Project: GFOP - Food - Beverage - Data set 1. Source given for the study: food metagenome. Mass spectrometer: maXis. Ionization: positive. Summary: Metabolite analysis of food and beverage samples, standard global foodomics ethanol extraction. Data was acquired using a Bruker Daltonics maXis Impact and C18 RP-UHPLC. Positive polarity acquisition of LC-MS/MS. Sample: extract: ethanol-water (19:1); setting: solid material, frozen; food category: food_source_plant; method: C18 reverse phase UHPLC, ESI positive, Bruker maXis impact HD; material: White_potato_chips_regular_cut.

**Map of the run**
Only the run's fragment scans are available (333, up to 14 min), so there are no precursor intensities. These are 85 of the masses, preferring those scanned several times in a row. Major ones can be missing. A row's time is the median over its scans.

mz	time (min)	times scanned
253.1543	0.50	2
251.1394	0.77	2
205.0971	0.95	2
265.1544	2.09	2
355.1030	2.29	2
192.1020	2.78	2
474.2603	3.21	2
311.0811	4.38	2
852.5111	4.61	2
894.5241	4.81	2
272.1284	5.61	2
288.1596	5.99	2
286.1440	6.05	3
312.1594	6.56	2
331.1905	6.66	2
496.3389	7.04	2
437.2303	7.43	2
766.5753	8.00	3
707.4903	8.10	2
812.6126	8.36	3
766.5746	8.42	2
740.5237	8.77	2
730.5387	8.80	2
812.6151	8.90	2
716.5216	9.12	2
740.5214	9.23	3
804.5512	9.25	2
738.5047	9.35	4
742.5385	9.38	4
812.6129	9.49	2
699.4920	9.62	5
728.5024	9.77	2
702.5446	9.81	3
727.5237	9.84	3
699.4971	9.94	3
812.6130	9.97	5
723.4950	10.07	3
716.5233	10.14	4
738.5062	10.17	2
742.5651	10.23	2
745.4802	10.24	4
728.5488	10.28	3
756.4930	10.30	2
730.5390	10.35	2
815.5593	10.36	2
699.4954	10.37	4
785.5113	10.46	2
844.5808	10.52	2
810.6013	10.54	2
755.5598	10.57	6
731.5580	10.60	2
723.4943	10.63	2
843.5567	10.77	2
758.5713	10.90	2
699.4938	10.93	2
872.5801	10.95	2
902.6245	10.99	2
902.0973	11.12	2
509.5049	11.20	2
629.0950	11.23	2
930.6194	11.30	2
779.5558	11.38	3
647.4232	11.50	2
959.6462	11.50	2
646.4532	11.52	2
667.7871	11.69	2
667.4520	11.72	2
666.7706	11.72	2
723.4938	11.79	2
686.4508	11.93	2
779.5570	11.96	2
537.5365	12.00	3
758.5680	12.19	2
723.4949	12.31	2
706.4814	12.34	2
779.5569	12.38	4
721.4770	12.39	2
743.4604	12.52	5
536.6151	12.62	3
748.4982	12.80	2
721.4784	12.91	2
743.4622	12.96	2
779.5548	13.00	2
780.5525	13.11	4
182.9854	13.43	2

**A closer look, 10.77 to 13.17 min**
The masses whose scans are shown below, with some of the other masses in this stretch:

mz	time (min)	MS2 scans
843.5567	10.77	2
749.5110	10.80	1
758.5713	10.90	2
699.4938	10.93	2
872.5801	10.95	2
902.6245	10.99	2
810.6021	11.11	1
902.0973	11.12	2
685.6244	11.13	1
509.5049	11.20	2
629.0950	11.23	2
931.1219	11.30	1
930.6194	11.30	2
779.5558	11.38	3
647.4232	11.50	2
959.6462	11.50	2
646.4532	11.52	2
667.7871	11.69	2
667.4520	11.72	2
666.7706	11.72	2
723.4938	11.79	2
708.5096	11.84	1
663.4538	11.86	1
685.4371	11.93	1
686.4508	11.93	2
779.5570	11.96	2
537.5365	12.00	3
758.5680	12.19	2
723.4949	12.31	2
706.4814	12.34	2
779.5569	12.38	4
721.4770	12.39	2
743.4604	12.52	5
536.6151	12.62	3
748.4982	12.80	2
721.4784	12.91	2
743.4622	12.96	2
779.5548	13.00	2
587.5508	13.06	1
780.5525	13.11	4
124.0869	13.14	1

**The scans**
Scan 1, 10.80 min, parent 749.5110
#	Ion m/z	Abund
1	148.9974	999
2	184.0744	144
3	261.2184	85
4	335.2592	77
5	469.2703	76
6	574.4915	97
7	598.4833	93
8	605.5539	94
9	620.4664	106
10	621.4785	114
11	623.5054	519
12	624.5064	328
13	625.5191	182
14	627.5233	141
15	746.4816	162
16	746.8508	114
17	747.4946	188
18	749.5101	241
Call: Best ion formula, uncertain: C43H74O8P+.

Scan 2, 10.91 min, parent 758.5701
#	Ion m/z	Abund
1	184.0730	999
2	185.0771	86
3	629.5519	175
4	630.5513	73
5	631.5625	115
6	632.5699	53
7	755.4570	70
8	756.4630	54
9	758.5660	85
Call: Fragments are those of a phosphatidylcholine. Mass fits PC 34:2, C42H80NO8P, as [M+H]+.

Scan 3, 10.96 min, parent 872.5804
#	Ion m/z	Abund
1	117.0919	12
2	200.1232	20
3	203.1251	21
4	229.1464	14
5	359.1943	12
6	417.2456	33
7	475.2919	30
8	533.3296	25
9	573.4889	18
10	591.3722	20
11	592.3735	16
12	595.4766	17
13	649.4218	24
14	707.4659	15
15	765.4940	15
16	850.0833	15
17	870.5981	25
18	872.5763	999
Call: Best ion formula, uncertain: C50H83NO9P+. A better scan would help confirm this.

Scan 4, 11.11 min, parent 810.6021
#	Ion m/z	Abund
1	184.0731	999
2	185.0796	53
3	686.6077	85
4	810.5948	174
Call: PC 38:4, C46H84NO8P, [M+H]+; phosphatidylcholine by its class-specific fragments.

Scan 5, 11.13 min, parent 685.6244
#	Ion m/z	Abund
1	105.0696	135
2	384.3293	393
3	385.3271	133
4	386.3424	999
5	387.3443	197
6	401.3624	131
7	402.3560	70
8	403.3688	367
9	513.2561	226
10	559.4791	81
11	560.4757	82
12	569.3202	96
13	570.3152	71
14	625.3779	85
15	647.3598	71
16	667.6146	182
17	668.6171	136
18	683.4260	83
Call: Losses from the precursor: H2O to 667.6146. By mass alone: 105.0696 C8H9+.

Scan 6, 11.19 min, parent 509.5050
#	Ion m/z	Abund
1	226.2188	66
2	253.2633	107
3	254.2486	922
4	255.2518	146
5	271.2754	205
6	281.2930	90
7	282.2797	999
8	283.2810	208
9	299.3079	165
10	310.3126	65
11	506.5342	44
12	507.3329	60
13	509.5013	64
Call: Formula candidates: C32H65N2O2+, score 0.54. If right, neutral C32H64N2O2, [M+H]+.

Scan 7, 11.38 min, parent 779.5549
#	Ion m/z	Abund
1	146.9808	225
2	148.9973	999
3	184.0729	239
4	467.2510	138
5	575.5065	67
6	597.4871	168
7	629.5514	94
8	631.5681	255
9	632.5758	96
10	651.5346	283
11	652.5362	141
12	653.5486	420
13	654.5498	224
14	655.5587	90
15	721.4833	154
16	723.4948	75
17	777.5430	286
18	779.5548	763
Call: C43H81NaO8P+; most likely C43H81O8P as [M+Na]+. No structure assigned. (p = 0.74). Class: Glycerophospholipids.
Candidates for C43H81O8P [M+Na]+, with the chance of each: CCCCCC=CCC=CCCCCCCCC(=O)OC(COC(=O)CCCCCCCCCCCCCCCCCCC)COP(=O)(O)OCC, p=0.26; CCCCCC=CCC=CCCCCCCCC(=O)OCC(COP(=O)(O)OCC)OC(=O)CCCCCCCCCCCCCCCCCCC (in silico), p=0.10; CCCCCC=CCC=CCCCCCCCCCCCC(=O)OC(COC(=O)CCCCCCCCCCCCCCC)COP(=O)(O)OCC, p=0.05; other, p=0.59

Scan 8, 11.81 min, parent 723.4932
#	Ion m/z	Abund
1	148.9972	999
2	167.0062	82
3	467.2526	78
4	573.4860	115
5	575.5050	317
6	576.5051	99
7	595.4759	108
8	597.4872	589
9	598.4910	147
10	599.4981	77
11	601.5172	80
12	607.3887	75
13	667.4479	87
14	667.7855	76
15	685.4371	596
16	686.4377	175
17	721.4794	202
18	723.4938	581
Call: [M+Na]+ of C39H73O8P; a weak lead is 1-palmitoyl-2-linoleoyl-glycero-3-phosphoethanol, CCCCCC=CCC=CCCCCCCCC(=O)OC(COC(=O)CCCCCCCCCCCCCCC)COP(=O)(O)OCC or something close to it. (p = 0.52) Class: Glycerophospholipids.

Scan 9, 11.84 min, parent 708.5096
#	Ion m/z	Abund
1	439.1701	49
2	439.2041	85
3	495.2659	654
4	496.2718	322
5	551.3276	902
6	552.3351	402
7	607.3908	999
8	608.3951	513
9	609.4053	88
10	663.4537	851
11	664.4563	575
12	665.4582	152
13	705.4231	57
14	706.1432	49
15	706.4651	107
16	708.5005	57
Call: Formula candidates: C46H66N3O3+, score 0.14.

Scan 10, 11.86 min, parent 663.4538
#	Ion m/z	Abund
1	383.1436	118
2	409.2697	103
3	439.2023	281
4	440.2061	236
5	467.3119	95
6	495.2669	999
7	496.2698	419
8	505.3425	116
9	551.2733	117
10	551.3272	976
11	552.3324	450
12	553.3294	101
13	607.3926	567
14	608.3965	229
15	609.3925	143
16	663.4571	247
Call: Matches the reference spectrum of Tris(2,4-di-tert-butylphenyl)phosphate. Formula C42H63O4P, ion [M+H]+, structure CC(C)(C)c1ccc(OP(=O)(Oc2ccc(C(C)(C)C)cc2C(C)(C)C)Oc2ccc(C(C)(C)C)cc2C(C)(C)C)c(C(C)(C)C)c1.

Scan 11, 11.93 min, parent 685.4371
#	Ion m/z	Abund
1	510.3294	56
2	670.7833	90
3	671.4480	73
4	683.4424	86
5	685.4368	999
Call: Comes out with scan 10, and together they fit one molecule, C42H63O4P, as [M+H]+ there and [M+Na]+ here. That would make the ion C42H63NaO4P+.

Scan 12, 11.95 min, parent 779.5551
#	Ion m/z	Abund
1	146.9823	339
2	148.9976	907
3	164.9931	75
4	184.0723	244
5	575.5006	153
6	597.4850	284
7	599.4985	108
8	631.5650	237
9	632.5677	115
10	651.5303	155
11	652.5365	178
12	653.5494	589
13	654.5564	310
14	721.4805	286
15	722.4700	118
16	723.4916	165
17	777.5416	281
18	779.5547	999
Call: C43H81NaO8P+; most likely C43H81O8P as [M+Na]+. No structure assigned. (p = 0.75). Class: Glycerophospholipids.
Candidates for C43H81O8P [M+Na]+, with the chance of each: CCCCCC=CCC=CCCCCCCCC(=O)OC(COC(=O)CCCCCCCCCCCCCCCCCCC)COP(=O)(O)OCC, p=0.26; CCCCCC=CCC=CCCCCCCCC(=O)OCC(COP(=O)(O)OCC)OC(=O)CCCCCCCCCCCCCCCCCCC (in silico), p=0.10; CCCCCC=CCC=CCCCCCCCCCCCC(=O)OC(COC(=O)CCCCCCCCCCCCCCC)COP(=O)(O)OCC, p=0.05; other, p=0.59

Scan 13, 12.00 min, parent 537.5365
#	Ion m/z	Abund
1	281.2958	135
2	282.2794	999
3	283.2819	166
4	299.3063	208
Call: [M+H]+ of C34H68N2O2; a weak lead is N-[2-(hexadecanoylamino)ethyl]hexadecanamide, CCCCCCCCCCCCCCCC(=O)NCCNC(=O)CCCCCCCCCCCCCCC or something close to it. (p = 0.68) Class: Fatty Acyls.

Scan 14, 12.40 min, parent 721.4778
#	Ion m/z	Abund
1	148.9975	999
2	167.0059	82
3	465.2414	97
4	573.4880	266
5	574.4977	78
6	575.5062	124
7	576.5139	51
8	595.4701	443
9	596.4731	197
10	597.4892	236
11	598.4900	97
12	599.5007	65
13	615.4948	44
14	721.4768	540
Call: C39H71NaO8P+; most likely C39H71O8P as [M+Na]+. No structure assigned. (p = 0.97) Class: Glycerophospholipids.

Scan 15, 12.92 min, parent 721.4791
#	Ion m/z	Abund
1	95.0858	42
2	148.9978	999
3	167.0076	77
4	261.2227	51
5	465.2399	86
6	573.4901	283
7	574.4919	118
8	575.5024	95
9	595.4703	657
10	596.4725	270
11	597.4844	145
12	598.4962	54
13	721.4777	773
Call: C39H71NaO8P+; most likely C39H71O8P as [M+Na]+. No structure assigned. (p = 0.99)

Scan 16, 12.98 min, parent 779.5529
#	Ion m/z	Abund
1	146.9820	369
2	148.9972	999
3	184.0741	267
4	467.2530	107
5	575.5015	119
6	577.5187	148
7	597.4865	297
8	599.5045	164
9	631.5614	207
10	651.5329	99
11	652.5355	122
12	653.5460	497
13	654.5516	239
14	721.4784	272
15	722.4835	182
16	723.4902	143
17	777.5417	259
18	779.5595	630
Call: C43H81NaO8P+; most likely C43H81O8P as [M+Na]+. No structure assigned. (p = 0.74). Class: Glycerophospholipids.
Candidates for C43H81O8P [M+Na]+, with the chance of each: CCCCCC=CCC=CCCCCCCCC(=O)OC(COC(=O)CCCCCCCCCCCCCCCCCCC)COP(=O)(O)OCC, p=0.26; CCCCCC=CCC=CCCCCCCCC(=O)OCC(COP(=O)(O)OCC)OC(=O)CCCCCCCCCCCCCCCCCCC (in silico), p=0.10; CCCCCC=CCC=CCCCCCCCCCCCC(=O)OC(COC(=O)CCCCCCCCCCCCCCC)COP(=O)(O)OCC, p=0.05; other, p=0.59

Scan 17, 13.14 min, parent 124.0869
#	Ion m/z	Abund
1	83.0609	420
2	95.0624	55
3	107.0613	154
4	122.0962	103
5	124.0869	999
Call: Composition C6H10N3+; not identified further. (p = 1.00)

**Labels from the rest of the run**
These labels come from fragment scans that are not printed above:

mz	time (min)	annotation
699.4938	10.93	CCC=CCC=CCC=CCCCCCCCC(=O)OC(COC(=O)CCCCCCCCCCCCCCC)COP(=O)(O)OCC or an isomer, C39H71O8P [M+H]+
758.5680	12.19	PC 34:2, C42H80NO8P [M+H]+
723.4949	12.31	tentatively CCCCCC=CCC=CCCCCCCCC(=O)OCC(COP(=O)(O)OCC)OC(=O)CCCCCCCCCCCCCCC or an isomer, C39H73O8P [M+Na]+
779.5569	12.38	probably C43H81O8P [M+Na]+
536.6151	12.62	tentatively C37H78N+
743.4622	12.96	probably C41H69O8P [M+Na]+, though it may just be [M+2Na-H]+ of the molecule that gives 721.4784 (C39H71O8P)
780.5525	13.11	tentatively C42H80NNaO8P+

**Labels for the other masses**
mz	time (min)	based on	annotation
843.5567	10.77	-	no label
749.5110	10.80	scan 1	tentatively C43H74O8P+
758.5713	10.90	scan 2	PC 34:2, C42H80NO8P [M+H]+
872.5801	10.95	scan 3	tentatively C50H83NO9P+
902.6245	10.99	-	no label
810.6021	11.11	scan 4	PC 38:4, C46H84NO8P [M+H]+
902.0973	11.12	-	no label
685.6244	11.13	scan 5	no label
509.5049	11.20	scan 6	no label
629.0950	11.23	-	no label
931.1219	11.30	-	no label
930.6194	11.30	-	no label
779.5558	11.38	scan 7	probably C43H81O8P [M+Na]+
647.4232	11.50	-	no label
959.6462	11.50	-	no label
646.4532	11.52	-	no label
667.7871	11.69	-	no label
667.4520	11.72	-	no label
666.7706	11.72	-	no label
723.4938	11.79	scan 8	tentatively 1-palmitoyl-2-linoleoyl-glycero-3-phosphoethanol or an isomer, C39H73O8P [M+Na]+
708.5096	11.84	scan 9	no label
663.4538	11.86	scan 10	putatively Tris(2,4-di-tert-butylphenyl)phosphate, C42H63O4P [M+H]+, usually a lab contaminant
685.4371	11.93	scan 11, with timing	probably [M+Na]+ of the molecule that gives 663.4538 (putatively Tris(2,4-di-tert-butylphenyl)phosphate), usually a lab contaminant
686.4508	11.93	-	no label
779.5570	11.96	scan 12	probably C43H81O8P [M+Na]+
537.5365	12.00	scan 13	tentatively N-[2-(hexadecanoylamino)ethyl]hexadecanamide or an isomer, C34H68N2O2 [M+H]+, usually a lab contaminant
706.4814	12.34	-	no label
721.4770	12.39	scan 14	probably C39H71O8P [M+Na]+
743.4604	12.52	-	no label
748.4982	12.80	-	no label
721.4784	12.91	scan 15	probably C39H71O8P [M+Na]+
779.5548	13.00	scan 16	probably C43H81O8P [M+Na]+
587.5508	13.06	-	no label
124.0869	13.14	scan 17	C6H10N3+

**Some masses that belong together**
- At 11.86 min, 2 masses probably come from one molecule, putatively Tris(2,4-di-tert-butylphenyl)phosphate (C42H63O4P), usually a lab contaminant: 663.4538 [M+H]+ and 685.4371 [M+Na]+.